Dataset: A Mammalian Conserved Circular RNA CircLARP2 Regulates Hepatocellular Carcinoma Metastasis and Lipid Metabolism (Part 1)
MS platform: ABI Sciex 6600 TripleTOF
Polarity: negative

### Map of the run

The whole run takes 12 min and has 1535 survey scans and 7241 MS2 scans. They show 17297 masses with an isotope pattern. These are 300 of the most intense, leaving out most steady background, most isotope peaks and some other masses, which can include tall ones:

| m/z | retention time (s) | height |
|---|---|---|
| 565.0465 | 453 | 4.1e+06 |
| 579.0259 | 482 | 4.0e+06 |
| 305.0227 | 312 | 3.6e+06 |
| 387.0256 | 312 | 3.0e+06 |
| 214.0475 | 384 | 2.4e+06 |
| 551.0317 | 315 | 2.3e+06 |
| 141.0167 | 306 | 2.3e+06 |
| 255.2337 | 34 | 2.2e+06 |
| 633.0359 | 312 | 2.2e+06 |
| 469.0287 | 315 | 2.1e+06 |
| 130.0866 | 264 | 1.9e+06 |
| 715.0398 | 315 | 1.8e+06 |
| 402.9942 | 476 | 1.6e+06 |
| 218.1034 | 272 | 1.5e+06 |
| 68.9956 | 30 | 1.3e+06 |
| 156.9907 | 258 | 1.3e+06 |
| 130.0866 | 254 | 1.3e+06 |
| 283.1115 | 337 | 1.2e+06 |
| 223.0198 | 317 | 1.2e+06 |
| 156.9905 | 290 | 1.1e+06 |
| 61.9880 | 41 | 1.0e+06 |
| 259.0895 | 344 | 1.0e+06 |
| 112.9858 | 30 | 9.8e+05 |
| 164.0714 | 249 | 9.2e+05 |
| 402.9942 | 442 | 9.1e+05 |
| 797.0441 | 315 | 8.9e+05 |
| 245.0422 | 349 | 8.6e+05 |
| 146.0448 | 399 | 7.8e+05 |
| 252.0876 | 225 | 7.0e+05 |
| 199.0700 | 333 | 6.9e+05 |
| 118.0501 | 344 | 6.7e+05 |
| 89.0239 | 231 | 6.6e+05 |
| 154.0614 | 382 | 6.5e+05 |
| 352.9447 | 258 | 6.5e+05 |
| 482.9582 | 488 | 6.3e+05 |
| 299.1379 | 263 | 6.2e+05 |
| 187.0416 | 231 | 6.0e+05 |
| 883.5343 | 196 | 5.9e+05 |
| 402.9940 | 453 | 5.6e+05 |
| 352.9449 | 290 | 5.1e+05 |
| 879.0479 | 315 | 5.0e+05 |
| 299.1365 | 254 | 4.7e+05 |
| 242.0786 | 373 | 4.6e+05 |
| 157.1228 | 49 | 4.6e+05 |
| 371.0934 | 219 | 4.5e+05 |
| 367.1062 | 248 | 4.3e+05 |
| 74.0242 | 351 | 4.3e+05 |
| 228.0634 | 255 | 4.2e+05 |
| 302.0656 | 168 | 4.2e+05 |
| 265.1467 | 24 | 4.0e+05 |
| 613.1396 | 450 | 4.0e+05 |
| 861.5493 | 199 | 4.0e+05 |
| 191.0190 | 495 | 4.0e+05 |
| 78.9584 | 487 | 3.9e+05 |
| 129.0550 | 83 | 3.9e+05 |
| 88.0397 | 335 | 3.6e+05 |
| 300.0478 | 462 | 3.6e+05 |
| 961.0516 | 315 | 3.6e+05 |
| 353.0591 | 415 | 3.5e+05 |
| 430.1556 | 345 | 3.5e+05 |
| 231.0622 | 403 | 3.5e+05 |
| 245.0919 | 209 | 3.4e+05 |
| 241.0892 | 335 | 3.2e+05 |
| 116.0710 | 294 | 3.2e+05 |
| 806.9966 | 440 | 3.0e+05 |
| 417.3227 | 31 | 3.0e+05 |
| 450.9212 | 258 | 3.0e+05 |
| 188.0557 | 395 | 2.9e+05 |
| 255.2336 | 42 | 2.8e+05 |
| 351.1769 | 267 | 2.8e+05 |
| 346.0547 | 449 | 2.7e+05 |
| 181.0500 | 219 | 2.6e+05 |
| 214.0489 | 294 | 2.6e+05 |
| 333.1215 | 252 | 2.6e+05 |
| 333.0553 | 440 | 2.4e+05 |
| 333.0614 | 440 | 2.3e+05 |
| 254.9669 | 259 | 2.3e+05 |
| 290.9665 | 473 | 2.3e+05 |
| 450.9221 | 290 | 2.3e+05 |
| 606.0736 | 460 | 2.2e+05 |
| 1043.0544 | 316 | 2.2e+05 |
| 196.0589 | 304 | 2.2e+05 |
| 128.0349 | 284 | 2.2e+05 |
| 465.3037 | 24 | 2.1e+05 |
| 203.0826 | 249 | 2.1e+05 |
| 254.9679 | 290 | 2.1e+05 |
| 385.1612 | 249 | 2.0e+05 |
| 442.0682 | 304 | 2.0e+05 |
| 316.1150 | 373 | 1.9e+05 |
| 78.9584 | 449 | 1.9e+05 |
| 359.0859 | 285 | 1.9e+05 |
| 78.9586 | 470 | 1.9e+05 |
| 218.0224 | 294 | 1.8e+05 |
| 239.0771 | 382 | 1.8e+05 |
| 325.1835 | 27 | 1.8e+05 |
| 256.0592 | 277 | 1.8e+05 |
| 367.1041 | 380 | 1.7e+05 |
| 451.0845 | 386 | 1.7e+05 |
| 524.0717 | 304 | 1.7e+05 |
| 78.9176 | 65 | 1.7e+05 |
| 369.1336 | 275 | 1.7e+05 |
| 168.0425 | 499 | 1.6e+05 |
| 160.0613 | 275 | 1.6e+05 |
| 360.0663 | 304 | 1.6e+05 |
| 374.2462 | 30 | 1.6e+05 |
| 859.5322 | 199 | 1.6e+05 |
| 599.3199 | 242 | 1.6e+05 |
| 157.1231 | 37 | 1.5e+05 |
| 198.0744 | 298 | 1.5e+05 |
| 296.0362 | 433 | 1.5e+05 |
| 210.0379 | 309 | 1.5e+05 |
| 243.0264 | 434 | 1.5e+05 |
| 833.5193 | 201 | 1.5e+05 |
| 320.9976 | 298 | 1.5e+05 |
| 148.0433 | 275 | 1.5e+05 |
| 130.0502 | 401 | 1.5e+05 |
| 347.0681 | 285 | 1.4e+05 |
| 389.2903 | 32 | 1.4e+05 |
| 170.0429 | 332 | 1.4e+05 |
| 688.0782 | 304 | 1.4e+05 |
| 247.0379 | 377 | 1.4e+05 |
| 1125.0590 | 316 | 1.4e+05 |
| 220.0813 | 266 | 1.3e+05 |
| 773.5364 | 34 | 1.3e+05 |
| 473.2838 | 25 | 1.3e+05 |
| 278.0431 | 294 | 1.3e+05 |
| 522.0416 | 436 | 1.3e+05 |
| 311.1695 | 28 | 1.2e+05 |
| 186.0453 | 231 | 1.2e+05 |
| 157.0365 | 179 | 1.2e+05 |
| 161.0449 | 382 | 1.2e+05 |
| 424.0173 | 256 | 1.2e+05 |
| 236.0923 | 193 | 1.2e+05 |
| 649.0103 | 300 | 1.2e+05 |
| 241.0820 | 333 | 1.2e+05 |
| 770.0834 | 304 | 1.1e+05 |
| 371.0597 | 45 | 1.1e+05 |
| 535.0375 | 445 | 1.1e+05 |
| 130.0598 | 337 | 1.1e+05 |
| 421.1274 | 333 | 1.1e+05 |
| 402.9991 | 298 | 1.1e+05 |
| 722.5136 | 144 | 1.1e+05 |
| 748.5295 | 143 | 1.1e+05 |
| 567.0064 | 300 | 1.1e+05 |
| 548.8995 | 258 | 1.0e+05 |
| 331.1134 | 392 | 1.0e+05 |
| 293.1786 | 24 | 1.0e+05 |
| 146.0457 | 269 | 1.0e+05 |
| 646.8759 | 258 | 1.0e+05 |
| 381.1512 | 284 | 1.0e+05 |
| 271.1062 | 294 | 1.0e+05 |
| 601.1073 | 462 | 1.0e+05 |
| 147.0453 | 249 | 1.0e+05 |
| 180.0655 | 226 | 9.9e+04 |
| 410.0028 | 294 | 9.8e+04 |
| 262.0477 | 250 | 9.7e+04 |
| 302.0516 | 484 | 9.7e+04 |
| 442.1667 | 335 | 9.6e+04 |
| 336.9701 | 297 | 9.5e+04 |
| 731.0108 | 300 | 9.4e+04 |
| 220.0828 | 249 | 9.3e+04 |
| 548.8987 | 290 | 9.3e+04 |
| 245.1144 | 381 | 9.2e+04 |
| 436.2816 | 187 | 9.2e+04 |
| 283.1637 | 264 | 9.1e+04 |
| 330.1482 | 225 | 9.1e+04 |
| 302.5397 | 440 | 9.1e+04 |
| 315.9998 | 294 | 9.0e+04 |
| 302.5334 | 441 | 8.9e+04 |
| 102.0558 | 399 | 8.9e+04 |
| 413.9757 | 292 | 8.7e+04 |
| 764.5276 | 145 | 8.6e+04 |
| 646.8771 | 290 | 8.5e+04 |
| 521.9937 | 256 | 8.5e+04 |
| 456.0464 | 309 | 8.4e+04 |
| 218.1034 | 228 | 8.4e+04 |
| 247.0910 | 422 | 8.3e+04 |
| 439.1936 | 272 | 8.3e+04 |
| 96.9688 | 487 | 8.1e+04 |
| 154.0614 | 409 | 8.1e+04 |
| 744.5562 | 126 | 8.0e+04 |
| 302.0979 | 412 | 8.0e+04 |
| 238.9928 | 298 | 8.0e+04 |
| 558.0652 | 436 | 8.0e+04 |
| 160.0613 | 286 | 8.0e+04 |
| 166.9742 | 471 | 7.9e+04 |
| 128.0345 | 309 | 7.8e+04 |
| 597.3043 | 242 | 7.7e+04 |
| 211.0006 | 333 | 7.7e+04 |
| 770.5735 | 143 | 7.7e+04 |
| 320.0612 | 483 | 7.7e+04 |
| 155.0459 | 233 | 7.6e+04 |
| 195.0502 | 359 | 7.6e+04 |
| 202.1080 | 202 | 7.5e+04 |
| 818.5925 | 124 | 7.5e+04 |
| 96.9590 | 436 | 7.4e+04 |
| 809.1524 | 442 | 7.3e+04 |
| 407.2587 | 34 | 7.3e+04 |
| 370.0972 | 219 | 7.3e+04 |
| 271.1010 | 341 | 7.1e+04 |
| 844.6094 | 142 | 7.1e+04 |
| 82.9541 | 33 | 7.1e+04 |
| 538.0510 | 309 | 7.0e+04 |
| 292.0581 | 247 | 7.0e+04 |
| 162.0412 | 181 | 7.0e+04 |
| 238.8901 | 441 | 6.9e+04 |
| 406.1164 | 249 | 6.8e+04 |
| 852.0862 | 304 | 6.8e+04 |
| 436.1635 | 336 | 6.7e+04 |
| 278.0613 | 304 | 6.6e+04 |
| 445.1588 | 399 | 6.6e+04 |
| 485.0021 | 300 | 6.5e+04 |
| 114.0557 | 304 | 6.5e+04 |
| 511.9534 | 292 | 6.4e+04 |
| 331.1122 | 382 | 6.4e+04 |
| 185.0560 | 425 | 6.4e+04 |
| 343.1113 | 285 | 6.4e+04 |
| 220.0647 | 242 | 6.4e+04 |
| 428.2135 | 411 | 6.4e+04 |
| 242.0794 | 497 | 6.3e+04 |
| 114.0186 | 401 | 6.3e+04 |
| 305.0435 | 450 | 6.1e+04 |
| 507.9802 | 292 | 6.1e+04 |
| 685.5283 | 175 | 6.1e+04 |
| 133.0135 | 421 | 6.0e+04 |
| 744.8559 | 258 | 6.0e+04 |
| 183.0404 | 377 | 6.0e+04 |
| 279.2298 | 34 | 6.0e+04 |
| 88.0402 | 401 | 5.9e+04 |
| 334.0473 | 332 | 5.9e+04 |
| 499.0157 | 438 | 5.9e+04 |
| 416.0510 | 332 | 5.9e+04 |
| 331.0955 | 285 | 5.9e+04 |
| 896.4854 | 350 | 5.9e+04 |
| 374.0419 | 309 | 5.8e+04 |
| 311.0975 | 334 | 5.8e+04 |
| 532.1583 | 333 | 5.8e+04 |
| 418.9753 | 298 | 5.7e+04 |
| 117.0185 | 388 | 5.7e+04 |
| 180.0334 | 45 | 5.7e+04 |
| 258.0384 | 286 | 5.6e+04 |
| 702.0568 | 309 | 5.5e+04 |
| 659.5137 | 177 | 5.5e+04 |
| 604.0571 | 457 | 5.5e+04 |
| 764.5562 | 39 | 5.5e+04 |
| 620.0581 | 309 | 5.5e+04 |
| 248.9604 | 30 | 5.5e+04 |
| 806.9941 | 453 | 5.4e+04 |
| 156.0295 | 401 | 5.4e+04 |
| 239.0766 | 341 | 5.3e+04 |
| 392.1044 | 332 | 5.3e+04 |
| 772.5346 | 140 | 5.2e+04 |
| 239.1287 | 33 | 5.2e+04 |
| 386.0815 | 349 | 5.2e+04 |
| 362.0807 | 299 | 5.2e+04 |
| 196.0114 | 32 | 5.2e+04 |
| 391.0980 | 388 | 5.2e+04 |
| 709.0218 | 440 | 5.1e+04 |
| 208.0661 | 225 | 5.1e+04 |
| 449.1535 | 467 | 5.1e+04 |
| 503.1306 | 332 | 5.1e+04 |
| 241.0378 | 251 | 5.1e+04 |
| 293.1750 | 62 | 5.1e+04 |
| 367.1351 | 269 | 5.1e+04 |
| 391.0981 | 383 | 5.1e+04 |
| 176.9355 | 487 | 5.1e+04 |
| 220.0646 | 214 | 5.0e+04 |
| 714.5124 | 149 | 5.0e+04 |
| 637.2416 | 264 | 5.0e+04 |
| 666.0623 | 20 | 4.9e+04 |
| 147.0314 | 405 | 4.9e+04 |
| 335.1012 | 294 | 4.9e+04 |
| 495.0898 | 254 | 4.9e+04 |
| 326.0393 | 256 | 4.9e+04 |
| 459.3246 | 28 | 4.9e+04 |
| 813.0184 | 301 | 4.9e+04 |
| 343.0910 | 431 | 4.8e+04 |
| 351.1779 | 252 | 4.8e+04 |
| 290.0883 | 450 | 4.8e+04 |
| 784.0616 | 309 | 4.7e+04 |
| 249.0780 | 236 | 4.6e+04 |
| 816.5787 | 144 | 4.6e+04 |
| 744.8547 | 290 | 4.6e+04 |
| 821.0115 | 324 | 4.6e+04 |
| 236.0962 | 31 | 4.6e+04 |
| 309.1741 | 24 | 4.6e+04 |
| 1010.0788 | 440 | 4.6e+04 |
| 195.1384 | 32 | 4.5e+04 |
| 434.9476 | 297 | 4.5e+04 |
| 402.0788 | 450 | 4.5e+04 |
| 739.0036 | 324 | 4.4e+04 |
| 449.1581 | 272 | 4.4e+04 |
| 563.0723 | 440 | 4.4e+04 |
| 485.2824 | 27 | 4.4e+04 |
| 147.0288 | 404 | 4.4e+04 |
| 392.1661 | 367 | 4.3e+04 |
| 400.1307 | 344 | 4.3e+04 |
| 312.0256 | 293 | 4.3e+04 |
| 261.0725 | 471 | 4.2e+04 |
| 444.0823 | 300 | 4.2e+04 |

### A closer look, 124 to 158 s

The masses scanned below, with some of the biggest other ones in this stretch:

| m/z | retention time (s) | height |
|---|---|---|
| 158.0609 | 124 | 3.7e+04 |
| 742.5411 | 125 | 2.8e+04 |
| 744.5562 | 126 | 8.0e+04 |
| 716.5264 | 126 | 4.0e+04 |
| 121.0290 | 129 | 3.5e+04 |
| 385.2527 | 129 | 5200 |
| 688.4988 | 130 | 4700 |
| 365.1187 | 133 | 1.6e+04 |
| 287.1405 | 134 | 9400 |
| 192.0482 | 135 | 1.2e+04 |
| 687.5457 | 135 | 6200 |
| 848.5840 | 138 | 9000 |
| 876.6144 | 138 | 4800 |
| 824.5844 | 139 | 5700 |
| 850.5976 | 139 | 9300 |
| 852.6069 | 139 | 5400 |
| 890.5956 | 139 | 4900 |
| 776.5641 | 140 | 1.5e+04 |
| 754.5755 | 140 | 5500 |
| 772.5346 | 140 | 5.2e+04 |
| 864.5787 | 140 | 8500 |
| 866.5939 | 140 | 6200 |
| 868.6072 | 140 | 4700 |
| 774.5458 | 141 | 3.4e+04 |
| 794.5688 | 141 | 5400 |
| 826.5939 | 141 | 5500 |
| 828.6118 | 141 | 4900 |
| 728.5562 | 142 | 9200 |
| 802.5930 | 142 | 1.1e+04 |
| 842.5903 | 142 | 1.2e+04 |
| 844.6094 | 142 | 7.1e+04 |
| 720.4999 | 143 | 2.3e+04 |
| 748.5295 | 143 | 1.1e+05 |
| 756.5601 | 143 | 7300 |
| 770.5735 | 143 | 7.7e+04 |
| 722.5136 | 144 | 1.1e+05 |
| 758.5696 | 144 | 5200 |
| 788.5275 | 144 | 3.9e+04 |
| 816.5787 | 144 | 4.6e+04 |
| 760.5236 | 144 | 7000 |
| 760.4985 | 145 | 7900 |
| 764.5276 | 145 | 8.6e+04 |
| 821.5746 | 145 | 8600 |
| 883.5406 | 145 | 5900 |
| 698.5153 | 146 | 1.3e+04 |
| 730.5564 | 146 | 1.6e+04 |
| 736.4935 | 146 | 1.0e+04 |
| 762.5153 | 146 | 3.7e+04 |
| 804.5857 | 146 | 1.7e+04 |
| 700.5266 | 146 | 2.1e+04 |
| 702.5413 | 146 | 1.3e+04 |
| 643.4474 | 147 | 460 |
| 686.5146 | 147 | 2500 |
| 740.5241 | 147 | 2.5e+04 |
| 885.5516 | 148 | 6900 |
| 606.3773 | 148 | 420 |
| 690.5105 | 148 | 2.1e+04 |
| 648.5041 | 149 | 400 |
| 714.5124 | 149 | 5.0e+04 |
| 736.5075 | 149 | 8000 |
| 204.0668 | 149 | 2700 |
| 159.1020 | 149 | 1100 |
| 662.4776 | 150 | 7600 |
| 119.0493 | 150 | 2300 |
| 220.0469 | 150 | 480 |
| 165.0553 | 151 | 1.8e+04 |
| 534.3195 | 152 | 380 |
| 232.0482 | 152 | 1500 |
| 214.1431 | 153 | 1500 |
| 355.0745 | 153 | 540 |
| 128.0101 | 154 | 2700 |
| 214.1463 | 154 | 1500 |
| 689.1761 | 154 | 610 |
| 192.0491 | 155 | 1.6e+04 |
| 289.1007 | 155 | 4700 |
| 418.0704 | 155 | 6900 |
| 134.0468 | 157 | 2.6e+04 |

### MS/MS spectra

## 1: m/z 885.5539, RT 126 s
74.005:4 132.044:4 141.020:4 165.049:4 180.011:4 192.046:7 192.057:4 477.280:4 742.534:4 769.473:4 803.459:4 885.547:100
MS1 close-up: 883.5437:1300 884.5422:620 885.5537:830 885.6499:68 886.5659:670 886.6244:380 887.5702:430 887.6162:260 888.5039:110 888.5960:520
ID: Tentative composition C47H82O13P-. This scan alone may not settle the call.

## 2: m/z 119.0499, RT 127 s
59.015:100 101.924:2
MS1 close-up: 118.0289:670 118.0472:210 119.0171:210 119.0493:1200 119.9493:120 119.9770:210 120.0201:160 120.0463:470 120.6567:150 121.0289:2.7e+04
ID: Tentative composition C8H7O-. This scan alone may not settle the call. Some main peaks are unassigned, so the spectrum may be mixed.

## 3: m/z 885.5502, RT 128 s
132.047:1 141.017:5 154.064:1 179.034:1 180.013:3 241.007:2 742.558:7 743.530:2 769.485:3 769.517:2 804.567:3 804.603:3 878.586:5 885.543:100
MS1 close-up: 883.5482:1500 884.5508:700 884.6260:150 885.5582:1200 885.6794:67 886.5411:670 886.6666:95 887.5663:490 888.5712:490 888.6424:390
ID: Likely the lipid PI 38:4 (C47H83O13P, [M-H]-).

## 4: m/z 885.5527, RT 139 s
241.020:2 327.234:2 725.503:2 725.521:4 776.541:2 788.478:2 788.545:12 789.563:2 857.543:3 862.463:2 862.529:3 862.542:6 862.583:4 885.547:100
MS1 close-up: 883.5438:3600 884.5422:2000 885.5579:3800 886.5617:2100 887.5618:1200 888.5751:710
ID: Tentative composition C47H82O13P-. This scan alone may not settle the call.

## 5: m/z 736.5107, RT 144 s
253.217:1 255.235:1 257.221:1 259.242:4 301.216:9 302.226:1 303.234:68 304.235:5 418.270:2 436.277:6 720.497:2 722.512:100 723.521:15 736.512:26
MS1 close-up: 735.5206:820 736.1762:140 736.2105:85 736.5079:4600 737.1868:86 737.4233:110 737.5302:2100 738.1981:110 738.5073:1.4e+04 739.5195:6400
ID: Ion formula C38H75NO10P-; adduct and structure open. This scan alone may not settle the call.

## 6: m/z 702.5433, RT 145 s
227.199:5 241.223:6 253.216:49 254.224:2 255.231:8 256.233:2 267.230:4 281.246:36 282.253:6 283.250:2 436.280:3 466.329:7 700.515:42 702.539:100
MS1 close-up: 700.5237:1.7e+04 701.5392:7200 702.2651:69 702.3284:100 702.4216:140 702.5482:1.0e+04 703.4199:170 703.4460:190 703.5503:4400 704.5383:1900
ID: Ion formula C39H77NO7P-; adduct and structure open. (p = 0.97). Likely class: Glycerophospholipids.
Assigned peaks: 702.539 C39H77NO7P- (precursor); 466.329 C23H49NO6P-; 436.280 C21H43NO6P-; 281.246 C18H33O2-; 255.231 C16H31O2-; 253.216 C16H29O2-; 227.199 C14H27O2-

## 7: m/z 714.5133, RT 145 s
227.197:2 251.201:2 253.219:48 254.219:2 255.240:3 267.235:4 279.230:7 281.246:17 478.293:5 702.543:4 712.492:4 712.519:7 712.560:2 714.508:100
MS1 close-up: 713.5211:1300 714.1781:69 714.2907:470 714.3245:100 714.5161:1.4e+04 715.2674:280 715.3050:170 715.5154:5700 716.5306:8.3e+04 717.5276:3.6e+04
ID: Ion formula C39H73NO8P-; adduct and structure open. (p = 1.00). Likely class: Glycerophospholipids.
Assigned peaks: 714.508 C39H73NO8P- (precursor); 478.293 C23H45NO7P-; 281.246 C18H33O2-; 279.230 C18H31O2-; 267.235 C17H31O2-; 253.219 C16H29O2-; 251.201 C16H27O2-

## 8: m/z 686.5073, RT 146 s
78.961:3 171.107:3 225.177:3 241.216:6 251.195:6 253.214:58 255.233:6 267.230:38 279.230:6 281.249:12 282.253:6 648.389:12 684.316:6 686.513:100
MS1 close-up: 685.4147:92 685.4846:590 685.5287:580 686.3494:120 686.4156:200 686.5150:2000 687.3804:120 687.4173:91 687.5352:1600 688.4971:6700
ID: Tentative composition C38H73NO7P-.

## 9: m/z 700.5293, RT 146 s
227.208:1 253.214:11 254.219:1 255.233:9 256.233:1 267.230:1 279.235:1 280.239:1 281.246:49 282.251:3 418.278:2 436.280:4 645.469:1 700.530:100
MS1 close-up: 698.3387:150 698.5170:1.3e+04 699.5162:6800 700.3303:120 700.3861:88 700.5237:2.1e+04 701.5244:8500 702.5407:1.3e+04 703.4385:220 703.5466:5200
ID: Ion formula C39H75NO7P-; adduct and structure open. (p = 1.00). Likely class: Glycerophospholipids.
Assigned peaks: 700.530 C39H75NO7P- (precursor); 436.280 C21H43NO6P-; 281.246 C18H33O2-; 255.233 C16H31O2-

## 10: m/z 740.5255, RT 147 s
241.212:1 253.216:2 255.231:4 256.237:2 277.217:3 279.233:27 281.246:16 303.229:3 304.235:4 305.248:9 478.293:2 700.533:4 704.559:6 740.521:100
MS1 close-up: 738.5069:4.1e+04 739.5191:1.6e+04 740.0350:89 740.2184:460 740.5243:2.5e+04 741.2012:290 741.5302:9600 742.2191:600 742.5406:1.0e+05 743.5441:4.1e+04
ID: Ion formula C41H75NO8P-; adduct and structure open. (p = 1.00). Likely class: Glycerophospholipids.
Assigned peaks: 740.521 C41H75NO8P- (precursor); 478.293 C23H45NO7P-; 305.248 C20H33O2-; 281.246 C18H33O2-; 279.233 C18H31O2-; 277.217 C18H29O2-; 255.231 C16H31O2-; 253.216 C16H29O2-

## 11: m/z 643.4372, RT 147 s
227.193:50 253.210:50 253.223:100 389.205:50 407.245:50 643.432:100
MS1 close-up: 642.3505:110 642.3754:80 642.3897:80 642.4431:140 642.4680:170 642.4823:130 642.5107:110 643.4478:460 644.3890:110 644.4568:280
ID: Tentative composition C35H64O8P-.

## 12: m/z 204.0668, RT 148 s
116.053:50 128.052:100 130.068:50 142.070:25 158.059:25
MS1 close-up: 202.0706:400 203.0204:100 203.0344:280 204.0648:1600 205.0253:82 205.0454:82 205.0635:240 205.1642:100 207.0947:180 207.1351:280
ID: Ion formula C11H10NO3-; adduct and structure open. This scan alone may not settle the call. Some main peaks are unassigned, so the spectrum may be mixed.

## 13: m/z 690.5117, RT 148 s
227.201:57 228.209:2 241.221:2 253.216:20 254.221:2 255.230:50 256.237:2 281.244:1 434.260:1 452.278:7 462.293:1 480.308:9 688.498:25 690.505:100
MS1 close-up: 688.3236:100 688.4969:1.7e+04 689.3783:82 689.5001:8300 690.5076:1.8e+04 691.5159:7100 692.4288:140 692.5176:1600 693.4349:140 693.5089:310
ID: Ion formula C37H73NO8P-; adduct and structure open. (p = 1.00).
Assigned peaks: 480.308 C23H47NO7P-; 452.278 C21H43NO7P-; 255.230 C16H31O2-; 253.216 C16H29O2-; 227.201 C14H27O2-

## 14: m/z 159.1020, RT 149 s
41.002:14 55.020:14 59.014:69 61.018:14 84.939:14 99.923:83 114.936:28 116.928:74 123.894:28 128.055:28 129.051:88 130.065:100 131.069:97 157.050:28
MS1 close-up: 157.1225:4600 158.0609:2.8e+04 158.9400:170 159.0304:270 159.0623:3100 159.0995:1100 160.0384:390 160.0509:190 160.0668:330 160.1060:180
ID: Ion formula C8H15O3-; adduct and structure open. This scan alone may not settle the call. Some main peaks are unassigned, so the spectrum may be mixed. The spectrum may be mixed.

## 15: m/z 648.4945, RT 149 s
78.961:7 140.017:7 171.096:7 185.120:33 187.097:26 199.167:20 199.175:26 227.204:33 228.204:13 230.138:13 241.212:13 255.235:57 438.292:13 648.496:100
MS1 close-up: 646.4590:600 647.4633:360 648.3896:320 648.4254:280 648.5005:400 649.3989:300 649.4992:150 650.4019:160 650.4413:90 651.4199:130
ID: Tentative composition C35H71NO7P-. The spectrum may be mixed.

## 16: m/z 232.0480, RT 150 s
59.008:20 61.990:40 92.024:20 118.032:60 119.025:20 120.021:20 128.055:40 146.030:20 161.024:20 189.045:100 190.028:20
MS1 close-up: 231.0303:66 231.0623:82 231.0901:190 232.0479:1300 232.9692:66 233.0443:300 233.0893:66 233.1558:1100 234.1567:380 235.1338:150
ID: Tentative composition C9H6N5O3-. This scan alone may not settle the call. Some main peaks are unassigned, so the spectrum may be mixed.

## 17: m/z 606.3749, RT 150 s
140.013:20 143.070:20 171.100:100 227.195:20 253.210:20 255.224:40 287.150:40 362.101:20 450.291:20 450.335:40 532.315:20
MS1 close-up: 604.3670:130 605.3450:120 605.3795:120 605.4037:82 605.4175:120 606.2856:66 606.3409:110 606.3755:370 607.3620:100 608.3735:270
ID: Ion formula C30H57NO9P-; adduct and structure open. (p = 0.96). Likely class: Glycerophospholipids. This scan alone may not settle the call.
Assigned peaks: 450.335 C23H49NO5P- loss of C7H8O4; 287.150 C14H23O6-; 143.070 C7H11O3-; 140.013 C2H7NO4P-

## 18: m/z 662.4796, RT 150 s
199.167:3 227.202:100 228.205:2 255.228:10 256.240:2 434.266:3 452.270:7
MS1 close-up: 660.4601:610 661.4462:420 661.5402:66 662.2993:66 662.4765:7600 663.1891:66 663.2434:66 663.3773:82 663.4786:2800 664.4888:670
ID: Ion C35H69NO8P-, likely [M-H]- of C35H70NO8P; structure open. (p = 0.97). Likely class: Glycerophospholipids.
Assigned peaks: 227.202 C14H27O2-

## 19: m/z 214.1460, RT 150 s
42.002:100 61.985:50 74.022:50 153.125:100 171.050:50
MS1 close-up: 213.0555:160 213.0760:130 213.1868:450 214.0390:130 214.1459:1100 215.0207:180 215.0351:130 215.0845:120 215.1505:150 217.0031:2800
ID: Tentative composition C11H20NO3-. This scan alone may not settle the call. Some main peaks are unassigned, so the spectrum may be mixed.

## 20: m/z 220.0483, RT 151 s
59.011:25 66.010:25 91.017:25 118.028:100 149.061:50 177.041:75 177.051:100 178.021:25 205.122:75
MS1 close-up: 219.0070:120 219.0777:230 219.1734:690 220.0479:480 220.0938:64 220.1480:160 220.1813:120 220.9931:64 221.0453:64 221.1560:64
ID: Tentative composition C8H6N5O3-. This scan alone may not settle the call. The spectrum may be mixed.

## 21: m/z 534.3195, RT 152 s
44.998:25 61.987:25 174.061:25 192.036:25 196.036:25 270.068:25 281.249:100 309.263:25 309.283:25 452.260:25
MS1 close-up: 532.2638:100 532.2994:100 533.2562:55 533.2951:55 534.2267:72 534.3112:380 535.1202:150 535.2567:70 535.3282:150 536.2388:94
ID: Tentative composition C26H49NO8P-. (p = 0.57).
Assigned peaks: 281.249 C18H33O2-; 196.036 C5H11NO5P-; 44.998 CHO2-

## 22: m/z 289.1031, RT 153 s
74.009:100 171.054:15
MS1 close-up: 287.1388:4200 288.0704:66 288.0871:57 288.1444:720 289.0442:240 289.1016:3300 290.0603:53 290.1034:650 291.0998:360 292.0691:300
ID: Ion formula C15H17N2O2S-; adduct and structure open. This scan alone may not settle the call. Some main peaks are unassigned, so the spectrum may be mixed.

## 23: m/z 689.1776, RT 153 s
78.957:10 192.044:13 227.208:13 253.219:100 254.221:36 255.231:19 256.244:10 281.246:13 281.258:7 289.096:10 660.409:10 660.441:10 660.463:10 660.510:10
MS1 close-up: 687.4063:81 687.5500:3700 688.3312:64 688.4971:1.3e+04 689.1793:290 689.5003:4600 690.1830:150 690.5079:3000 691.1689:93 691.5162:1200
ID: Tentative composition C32H34N4NaO8S2-. This ion alone may not settle the call. The spectrum may be mixed.

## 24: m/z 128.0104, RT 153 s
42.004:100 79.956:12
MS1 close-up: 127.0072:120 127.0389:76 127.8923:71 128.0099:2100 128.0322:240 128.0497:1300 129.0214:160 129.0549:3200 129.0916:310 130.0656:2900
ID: Ion formula C3H2N3O3-; adduct and structure open. Some main peaks are unassigned, so the spectrum may be mixed.

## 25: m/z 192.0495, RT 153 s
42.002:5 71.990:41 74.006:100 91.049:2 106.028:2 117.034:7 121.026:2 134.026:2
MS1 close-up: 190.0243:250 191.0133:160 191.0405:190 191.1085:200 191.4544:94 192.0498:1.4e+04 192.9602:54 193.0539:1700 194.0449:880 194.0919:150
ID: Ion C10H10NOS-, likely [M-H]- of C10H11NOS; structure open. (p = 0.96). Likely class: Benzene and substituted derivatives.
Candidates for C10H11NOS [M-H]-, with the chance of each: N-ethanethioyl-2-phenylacetamide, CC(=S)NC(=O)Cc1ccccc1, p=0.20; O=C(Cc1ccccc1)NC=CS (in silico), p=0.10; none of these, p=0.70
Assigned peaks: 117.034 C8H5O- loss of C2H5NS; 74.006 C2H4NS- loss of C8H6O

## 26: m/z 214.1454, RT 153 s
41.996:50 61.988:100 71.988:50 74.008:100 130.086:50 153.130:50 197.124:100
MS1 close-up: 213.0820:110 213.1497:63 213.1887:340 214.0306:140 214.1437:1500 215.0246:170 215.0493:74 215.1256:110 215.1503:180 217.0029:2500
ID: Tentative composition C11H20NO3-. This scan alone may not settle the call. Some main peaks are unassigned, so the spectrum may be mixed.

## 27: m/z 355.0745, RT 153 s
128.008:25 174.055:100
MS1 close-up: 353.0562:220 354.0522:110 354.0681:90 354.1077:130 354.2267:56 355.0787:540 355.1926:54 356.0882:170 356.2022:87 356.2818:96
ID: [M+Na-2H]- of C16H18N2O4S; probably Penicillin G, CC1(C)SC2C(NC(=O)Cc3ccccc3)C(=O)N2C1C(=O)O or a near isomer. This ion alone may not settle the call. (p = 0.71).
Assigned peaks: 174.055 C10H8NO2- loss of C6H8NNaO2S

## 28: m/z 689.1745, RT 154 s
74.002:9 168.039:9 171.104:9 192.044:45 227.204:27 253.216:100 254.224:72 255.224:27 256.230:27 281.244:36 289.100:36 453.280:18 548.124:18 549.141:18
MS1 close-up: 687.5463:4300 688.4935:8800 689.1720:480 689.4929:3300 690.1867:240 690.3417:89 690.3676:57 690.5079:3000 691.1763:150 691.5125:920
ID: Tentative composition C32H34N4NaO8S2-. This ion alone may not settle the call. The spectrum may be mixed.

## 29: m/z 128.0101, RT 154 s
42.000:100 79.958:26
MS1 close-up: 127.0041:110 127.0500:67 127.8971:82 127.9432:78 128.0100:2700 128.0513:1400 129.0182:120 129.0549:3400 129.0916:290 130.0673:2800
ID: Tentative composition C3H2N3O3-.

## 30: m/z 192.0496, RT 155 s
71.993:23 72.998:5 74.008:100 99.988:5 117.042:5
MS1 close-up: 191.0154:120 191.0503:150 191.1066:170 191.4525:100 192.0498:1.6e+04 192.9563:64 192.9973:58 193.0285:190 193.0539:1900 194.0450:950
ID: Ion C10H10NOS-, likely [M-H]- of C10H11NOS; structure open. This scan alone may not settle the call. (p = 0.90).
Candidates for C10H11NOS [M-H]-, with the chance of each: N-ethanethioyl-2-phenylacetamide, CC(=S)NC(=O)Cc1ccccc1, p=0.18; O=C(Cc1ccccc1)NC=CS (in silico), p=0.09; none of these, p=0.73
Assigned peaks: 74.008 C2H4NS- loss of C8H6O

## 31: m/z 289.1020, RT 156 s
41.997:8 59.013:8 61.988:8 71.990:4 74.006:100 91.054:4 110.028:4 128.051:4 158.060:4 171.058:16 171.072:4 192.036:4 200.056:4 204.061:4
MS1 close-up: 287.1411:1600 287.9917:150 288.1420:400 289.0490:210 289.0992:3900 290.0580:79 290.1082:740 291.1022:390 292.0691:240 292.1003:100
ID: Ion C15H17N2O2S-, likely [M-H]- of C15H18N2O2S; structure open. (p = 0.94).
Candidates for C15H18N2O2S [M-H]-, with the chance of each: CC1(C)CN2C(=O)C(NC(=O)Cc3ccccc3)C2S1 (in silico), p=0.20; CC1SC2C(NC(=O)Cc3ccccc3)C(=O)N2C1C, p=0.03; none of these, p=0.77
Assigned peaks: 158.060 C10H8NO- loss of C5H9NOS; 128.051 C9H6N- loss of C6H11NO2S; 110.028 C2H8NO2S- loss of C13H9N; 91.054 C7H7- loss of C8H10N2O2S; 74.006 C2H4NS-; 59.013 C2H3O2-; 41.997 CNO-

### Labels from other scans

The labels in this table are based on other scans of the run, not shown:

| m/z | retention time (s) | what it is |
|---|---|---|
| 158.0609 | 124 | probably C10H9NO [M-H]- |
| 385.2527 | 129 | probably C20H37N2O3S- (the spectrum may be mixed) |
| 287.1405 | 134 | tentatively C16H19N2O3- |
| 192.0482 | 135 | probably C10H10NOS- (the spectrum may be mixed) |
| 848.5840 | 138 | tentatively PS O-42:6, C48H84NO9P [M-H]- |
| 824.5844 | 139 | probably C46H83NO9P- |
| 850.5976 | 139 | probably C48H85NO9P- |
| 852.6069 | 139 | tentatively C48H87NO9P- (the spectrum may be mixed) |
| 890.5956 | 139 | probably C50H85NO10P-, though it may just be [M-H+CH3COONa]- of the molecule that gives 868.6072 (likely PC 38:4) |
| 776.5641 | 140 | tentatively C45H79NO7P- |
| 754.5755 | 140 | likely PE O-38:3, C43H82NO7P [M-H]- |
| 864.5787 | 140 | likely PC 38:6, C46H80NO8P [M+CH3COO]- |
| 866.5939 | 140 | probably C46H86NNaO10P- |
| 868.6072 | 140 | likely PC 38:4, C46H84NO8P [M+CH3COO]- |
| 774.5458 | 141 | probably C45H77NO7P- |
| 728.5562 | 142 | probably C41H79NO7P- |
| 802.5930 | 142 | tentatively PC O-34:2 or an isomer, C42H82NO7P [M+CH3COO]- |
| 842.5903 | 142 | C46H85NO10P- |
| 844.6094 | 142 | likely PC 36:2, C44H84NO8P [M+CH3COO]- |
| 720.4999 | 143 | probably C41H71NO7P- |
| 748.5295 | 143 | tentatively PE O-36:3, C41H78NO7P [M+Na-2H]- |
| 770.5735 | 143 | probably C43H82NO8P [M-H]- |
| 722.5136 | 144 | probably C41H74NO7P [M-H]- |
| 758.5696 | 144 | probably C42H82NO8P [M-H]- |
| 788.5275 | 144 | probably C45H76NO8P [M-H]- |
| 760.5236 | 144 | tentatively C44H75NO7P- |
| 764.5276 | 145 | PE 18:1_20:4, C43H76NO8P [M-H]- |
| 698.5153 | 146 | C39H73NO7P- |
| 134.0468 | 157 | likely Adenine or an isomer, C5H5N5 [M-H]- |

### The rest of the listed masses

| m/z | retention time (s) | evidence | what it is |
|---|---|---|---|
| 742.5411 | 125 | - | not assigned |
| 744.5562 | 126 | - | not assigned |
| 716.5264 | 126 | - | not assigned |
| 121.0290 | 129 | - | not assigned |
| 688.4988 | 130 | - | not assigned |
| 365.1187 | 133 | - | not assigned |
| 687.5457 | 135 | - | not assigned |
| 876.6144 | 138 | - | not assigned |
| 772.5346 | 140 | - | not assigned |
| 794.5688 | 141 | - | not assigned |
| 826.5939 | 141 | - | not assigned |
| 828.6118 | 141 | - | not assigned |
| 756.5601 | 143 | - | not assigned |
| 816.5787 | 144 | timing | probably [M+HCOO]- of the molecule that gives 770.5735 (C43H82NO8P) |
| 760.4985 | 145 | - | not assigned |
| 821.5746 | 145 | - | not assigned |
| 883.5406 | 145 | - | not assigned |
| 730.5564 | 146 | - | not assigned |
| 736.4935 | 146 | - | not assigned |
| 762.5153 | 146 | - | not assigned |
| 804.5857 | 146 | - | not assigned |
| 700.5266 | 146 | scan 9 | C39H75NO7P- |
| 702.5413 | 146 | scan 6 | C39H77NO7P- |
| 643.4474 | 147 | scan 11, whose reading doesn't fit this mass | not assigned |
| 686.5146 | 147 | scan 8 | tentatively C38H73NO7P- |
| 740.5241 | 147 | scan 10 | C41H75NO8P- |
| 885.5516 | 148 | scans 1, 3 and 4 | likely PI 38:4, C47H83O13P [M-H]- |
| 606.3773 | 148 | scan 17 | probably C30H57NO9P- |
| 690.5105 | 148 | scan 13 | C37H73NO8P- |
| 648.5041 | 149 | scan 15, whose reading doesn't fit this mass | not assigned |
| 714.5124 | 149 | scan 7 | C39H73NO8P- |
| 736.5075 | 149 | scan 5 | probably C38H75NO10P- |
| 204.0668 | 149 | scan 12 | probably C11H10NO3- (the spectrum may be mixed) |
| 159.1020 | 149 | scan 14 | probably C8H15O3- (the spectrum may be mixed) |
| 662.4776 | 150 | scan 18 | probably C35H70NO8P [M-H]- |
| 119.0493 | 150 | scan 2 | tentatively C8H7O- (the spectrum may be mixed) |
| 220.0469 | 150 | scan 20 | tentatively C8H6N5O3- (the spectrum may be mixed) |
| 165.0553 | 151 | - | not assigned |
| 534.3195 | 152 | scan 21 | tentatively C26H49NO8P- |
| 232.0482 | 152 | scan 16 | tentatively C9H6N5O3- (the spectrum may be mixed) |
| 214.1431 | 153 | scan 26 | tentatively C11H20NO3- (the spectrum may be mixed) |
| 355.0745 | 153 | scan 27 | likely Penicillin G or an isomer, C16H18N2O4S [M+Na-2H]- |
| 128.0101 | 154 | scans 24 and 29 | probably C3H2N3O3- (the spectrum may be mixed) |
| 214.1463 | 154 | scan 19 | tentatively C11H20NO3- (the spectrum may be mixed) |
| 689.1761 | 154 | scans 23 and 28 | tentatively C32H34N4NaO8S2- (the spectrum may be mixed) |
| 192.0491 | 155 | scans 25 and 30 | probably C10H11NOS [M-H]- |
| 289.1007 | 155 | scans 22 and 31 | probably C15H18N2O2S [M-H]- |
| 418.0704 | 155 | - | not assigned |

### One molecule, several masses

- At 143 s, 2 masses probably come from one molecule, C43H82NO8P: 770.5735 [M-H]- and 816.5787 [M+HCOO]-.